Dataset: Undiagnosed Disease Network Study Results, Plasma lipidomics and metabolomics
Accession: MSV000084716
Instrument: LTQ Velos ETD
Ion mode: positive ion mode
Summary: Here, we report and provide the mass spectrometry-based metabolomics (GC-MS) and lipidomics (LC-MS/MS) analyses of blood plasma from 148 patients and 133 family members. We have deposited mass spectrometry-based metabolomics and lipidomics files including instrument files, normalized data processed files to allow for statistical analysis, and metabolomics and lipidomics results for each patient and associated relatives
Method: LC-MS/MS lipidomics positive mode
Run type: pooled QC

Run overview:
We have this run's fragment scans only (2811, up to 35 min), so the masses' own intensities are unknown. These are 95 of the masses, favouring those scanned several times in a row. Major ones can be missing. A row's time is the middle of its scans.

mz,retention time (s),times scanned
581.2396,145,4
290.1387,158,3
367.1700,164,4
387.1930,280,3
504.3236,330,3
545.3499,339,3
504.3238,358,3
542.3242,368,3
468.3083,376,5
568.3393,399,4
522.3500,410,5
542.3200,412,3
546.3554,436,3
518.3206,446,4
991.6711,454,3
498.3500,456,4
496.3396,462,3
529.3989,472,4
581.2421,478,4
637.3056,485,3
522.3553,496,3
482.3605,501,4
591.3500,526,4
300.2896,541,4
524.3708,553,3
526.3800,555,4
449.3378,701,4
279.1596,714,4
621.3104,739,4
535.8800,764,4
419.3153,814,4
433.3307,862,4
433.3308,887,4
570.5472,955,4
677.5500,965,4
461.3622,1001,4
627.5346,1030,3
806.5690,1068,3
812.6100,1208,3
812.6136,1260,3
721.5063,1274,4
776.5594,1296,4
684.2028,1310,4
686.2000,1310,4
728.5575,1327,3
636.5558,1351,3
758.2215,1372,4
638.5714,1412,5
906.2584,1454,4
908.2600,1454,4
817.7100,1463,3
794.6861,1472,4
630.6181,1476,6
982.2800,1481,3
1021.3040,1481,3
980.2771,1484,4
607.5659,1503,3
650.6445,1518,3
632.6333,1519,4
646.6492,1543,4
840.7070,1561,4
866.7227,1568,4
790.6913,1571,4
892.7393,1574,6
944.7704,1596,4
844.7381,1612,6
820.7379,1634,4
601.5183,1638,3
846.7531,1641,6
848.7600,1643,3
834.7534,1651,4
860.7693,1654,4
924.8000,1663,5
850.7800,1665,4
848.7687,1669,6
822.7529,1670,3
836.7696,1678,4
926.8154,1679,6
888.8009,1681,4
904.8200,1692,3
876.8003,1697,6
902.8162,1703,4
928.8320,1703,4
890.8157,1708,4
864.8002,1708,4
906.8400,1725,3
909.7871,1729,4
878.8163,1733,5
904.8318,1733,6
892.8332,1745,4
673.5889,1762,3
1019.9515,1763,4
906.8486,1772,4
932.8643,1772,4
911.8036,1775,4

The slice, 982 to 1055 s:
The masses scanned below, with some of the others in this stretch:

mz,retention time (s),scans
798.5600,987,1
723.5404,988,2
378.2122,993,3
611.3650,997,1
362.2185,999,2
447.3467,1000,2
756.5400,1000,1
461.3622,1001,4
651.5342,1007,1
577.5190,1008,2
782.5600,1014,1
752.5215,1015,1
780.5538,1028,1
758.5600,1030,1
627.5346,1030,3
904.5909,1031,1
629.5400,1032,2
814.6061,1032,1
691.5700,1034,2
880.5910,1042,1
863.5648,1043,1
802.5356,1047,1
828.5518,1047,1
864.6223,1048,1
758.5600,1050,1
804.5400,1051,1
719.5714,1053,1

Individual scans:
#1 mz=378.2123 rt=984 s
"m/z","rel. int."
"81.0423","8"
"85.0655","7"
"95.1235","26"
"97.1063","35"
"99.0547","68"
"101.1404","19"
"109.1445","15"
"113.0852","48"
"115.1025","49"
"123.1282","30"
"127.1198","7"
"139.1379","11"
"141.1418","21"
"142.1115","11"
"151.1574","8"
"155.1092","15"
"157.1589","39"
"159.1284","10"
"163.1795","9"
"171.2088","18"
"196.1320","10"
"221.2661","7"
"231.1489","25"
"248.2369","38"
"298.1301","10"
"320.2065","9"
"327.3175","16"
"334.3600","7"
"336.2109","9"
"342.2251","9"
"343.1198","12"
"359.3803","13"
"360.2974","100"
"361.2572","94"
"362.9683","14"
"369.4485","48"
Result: Tentative composition C17H32NO8+. A better scan would help confirm this.

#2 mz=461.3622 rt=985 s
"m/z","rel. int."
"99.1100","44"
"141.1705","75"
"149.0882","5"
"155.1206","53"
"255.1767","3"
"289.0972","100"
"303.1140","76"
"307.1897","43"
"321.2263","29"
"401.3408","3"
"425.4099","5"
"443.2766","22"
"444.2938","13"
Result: Tentative composition C29H49O4+. A better scan would help confirm this. Some main peaks are unassigned, so the spectrum may be mixed.

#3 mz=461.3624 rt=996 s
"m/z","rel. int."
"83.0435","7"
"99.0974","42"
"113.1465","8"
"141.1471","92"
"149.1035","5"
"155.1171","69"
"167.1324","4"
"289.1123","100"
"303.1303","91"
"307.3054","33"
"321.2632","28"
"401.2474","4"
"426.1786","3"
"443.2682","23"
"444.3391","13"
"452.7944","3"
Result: Tentative composition C29H49O4+. A better scan would help confirm this. Some main peaks are unassigned, so the spectrum may be mixed.

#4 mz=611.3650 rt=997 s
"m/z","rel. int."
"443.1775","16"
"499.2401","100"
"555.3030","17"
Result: Tentative composition C40H52O3P+. Confidence 0.66. Likely class: Benzene and substituted derivatives.
Peak assignments: m/z 443.1775 C28H28O3P+ (C12H24 lost); m/z 499.2401 C32H36O3P+ (C8H16 lost); m/z 555.3030 C36H44O3P+ (C4H8 lost)
Candidates for C40H51O3P [M+H]+, with the chance of each: CC(C)(C)c1ccc(OP(Oc2ccc(-c3ccccc3)cc2)Oc2ccc(C(C)(C)C)cc2C(C)(C)C)c(C(C)(C)C)c1 (in silico): 0.10; not listed: 0.90

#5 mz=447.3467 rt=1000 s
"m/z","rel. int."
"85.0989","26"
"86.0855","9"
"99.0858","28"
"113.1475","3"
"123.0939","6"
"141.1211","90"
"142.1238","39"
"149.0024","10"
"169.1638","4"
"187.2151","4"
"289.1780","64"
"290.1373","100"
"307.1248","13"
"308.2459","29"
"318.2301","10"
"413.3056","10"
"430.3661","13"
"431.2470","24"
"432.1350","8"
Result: Tentative composition C28H47O4+. Some main peaks are unassigned, so the spectrum may be mixed.

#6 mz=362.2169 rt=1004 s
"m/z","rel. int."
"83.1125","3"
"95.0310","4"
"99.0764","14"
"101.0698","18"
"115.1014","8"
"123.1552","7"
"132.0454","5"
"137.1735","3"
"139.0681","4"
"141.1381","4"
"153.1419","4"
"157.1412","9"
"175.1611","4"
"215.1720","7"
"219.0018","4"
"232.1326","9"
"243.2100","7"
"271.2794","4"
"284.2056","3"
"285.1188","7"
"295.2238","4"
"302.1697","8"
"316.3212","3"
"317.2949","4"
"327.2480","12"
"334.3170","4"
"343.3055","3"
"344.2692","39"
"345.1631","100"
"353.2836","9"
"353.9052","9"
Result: Ion formula C17H32NO7+; adduct and structure open. A better scan would help confirm this.

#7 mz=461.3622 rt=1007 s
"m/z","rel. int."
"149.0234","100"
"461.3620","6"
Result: C29H49O4+; most likely C29H48O4 as [M+H]+. No structure assigned. Confidence 0.91. Likely class: Benzene and substituted derivatives. A better scan would help confirm this.
Peak assignments: m/z 149.0234 C8H5O3+; m/z 461.3620 C29H49O4+ (precursor)
Candidates for C29H48O4 [M+H]+, with the chance of each: 1-O-decyl 2-O-undecyl benzene-1,2-dicarboxylate, CCCCCCCCCCCOC(=O)c1ccccc1C(=O)OCCCCCCCCCC: 0.21; 2-henicosoxycarbonylbenzoic acid, CCCCCCCCCCCCCCCCCCCCCOC(=O)c1ccccc1C(=O)O: 0.10; not listed: 0.69

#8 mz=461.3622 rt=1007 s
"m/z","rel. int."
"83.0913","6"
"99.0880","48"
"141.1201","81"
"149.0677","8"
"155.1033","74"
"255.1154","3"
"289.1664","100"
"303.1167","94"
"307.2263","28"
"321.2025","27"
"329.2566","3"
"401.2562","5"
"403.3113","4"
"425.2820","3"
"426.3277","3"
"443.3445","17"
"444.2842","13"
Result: Tentative composition C29H49O4+. A better scan would help confirm this. Some main peaks are unassigned, so the spectrum may be mixed.

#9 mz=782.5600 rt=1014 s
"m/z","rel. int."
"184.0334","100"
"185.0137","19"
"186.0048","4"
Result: Tentative composition C44H79NO8P+. What was isolated is the M+2 isotope of that ion.

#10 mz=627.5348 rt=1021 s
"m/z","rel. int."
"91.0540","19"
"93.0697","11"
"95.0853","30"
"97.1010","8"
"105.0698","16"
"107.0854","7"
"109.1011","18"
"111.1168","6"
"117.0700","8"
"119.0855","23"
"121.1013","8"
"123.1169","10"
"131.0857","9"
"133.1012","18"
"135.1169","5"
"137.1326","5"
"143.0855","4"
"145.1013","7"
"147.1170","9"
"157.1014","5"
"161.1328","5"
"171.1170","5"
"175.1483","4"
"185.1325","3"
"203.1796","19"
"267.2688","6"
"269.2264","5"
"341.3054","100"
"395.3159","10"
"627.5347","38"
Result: Tentative composition C41H71O4+.
Peak assignments: m/z 91.0540 C7H7+; m/z 93.0697 C7H9+; m/z 95.0853 C7H11+; m/z 97.1010 C7H13+; m/z 105.0698 C8H9+; m/z 107.0854 C8H11+; m/z 109.1011 C8H13+; m/z 111.1168 C8H15+; m/z 117.0700 C9H9+; m/z 119.0855 C9H11+; m/z 121.1013 C9H13+; m/z 123.1169 C9H15+; m/z 131.0857 C10H11+; m/z 133.1012 C10H13+; m/z 135.1169 C10H15+; m/z 137.1326 C10H17+; m/z 145.1013 C11H13+; m/z 147.1170 C11H15+; m/z 157.1014 C12H13+; m/z 161.1328 C12H17+; m/z 171.1170 C13H15+; m/z 203.1796 C15H23+; m/z 267.2688 C18H35O+; m/z 269.2264 C20H29+; m/z 341.3054 C21H41O3+; m/z 395.3159 C24H43O4+; m/z 627.5347 C41H71O4+ (precursor)

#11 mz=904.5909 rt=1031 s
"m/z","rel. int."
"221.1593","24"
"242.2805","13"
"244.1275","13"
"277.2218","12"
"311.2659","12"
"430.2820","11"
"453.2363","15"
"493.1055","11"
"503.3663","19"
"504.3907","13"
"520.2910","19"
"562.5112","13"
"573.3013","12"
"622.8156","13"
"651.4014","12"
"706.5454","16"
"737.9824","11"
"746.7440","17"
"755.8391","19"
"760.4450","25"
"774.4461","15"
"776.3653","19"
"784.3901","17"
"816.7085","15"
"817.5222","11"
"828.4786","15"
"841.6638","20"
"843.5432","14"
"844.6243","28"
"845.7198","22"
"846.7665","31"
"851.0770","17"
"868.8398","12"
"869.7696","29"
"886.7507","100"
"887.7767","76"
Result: Tentative composition C47H87NO13P+. A better scan would help confirm this. Some main peaks are unassigned, so the spectrum may be mixed.

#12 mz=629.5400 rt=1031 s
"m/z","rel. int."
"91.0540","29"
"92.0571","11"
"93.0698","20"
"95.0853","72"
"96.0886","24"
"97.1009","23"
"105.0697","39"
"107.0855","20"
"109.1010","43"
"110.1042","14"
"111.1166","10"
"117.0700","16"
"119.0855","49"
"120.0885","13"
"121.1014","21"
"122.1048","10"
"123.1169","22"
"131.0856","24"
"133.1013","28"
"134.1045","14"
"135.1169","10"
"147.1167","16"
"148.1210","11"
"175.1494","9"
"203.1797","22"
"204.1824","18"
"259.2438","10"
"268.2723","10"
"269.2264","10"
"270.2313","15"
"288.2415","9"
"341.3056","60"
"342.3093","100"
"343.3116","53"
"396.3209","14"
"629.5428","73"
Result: Tentative composition C41H71O4+. What was isolated is the M+2 isotope of that ion. Confidence 0.75.

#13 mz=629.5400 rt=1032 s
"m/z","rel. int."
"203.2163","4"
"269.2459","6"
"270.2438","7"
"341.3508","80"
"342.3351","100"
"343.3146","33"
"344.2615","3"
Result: Tentative composition C41H71O4+. What was isolated is the M+2 isotope of that ion.

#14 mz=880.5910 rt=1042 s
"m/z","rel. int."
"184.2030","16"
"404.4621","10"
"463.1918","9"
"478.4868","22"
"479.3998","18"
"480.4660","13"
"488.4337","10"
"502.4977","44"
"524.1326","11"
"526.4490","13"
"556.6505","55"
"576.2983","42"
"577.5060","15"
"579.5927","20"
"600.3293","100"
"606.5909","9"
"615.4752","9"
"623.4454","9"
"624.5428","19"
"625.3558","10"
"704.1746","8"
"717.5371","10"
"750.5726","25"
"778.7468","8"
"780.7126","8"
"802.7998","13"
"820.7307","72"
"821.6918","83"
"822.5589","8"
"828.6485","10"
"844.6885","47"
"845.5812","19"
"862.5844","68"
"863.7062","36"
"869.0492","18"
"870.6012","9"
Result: Tentative composition C45H87NO13P+. A better scan would help confirm this.

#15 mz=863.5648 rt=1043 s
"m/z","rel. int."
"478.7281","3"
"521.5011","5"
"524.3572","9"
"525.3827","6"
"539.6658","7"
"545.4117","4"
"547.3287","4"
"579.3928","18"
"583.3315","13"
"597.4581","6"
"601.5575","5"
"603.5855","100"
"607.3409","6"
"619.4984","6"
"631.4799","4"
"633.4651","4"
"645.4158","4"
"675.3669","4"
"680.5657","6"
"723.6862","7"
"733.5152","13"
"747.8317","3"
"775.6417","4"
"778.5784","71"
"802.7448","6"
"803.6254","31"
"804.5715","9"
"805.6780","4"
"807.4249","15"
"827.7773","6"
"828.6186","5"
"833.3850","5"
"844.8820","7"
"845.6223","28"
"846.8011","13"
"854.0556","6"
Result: Tentative composition C45H84O13P+. A better scan would help confirm this.

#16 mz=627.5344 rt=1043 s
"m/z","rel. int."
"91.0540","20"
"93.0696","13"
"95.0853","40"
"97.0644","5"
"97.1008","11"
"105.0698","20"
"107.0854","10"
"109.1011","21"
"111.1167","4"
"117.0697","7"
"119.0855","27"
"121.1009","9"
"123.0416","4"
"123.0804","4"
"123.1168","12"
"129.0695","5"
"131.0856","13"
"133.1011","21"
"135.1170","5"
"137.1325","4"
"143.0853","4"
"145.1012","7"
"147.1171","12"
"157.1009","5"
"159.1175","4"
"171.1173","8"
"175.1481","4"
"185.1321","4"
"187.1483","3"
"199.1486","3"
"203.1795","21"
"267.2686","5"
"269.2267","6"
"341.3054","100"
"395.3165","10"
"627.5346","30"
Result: Tentative composition C41H71O4+.
Peak assignments: m/z 91.0540 C7H7+; m/z 93.0696 C7H9+; m/z 95.0853 C7H11+; m/z 97.0644 C6H9O+; m/z 97.1008 C7H13+; m/z 105.0698 C8H9+; m/z 107.0854 C8H11+; m/z 109.1011 C8H13+; m/z 111.1167 C8H15+; m/z 117.0697 C9H9+; m/z 119.0855 C9H11+; m/z 121.1009 C9H13+; m/z 123.1168 C9H15+; m/z 129.0695 C10H9+; m/z 131.0856 C10H11+; m/z 133.1011 C10H13+; m/z 135.1170 C10H15+; m/z 137.1325 C10H17+; m/z 143.0853 C11H11+; m/z 145.1012 C11H13+; m/z 147.1171 C11H15+; m/z 157.1009 C12H13+; m/z 171.1173 C13H15+; m/z 175.1481 C13H19+; m/z 185.1321 C14H17+; m/z 203.1795 C15H23+; m/z 267.2686 C18H35O+; m/z 269.2267 C20H29+; m/z 341.3054 C21H41O3+; m/z 395.3165 C24H43O4+; m/z 627.5346 C41H71O4+ (precursor)

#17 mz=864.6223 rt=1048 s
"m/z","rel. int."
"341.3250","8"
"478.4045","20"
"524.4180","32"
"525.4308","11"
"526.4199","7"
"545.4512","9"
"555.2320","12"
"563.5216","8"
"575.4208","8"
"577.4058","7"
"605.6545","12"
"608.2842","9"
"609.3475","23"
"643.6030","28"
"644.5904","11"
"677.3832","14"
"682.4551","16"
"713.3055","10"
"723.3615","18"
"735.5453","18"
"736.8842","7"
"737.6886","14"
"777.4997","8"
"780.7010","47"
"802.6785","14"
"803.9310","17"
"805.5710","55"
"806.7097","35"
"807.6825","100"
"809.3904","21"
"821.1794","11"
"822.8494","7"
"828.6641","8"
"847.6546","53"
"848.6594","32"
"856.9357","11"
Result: Tentative composition C46H90NO11S+. A better scan would help confirm this. Some main peaks are unassigned, so the spectrum may be mixed.

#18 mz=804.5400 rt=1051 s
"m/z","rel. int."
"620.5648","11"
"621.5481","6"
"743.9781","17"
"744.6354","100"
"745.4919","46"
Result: Tentative composition C44H78NNaO8P+. What was isolated is the M+2 isotope of that ion.

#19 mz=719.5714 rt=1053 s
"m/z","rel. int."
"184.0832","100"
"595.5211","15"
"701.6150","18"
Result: Tentative composition C39H80N2O7P+. A better scan would help confirm this.

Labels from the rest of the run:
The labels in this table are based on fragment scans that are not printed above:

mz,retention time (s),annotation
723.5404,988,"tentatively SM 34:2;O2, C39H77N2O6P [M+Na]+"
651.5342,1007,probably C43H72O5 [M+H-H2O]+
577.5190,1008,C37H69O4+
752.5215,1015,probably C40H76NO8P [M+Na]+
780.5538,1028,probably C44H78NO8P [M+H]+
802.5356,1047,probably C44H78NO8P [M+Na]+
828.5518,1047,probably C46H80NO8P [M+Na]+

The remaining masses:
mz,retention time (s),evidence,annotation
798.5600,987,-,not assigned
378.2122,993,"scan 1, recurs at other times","tentatively C17H32NO8+ (perhaps background, or a peak's tail)"
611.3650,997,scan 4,tentatively C40H52O3P+
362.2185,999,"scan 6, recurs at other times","probably C17H32NO7+ (perhaps background, or a peak's tail)"
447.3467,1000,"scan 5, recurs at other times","tentatively C28H47O4+ (the spectrum may be mixed) (perhaps background, or a peak's tail)"
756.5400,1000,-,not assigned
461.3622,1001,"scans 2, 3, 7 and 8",probably C29H48O4 [M+H]+
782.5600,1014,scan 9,perhaps an isotope peak of C44H79NO8P+
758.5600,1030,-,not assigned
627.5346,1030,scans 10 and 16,tentatively C41H71O4+
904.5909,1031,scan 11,tentatively C47H87NO13P+ (the spectrum may be mixed)
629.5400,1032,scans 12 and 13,perhaps an isotope peak of C41H71O4+
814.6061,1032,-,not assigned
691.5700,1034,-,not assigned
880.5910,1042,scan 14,tentatively C45H87NO13P+
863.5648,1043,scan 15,tentatively C45H84O13P+
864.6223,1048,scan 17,tentatively C46H90NO11S+ (the spectrum may be mixed)
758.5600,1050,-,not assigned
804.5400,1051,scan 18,perhaps an isotope peak of C44H78NNaO8P+
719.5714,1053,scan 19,tentatively C39H80N2O7P+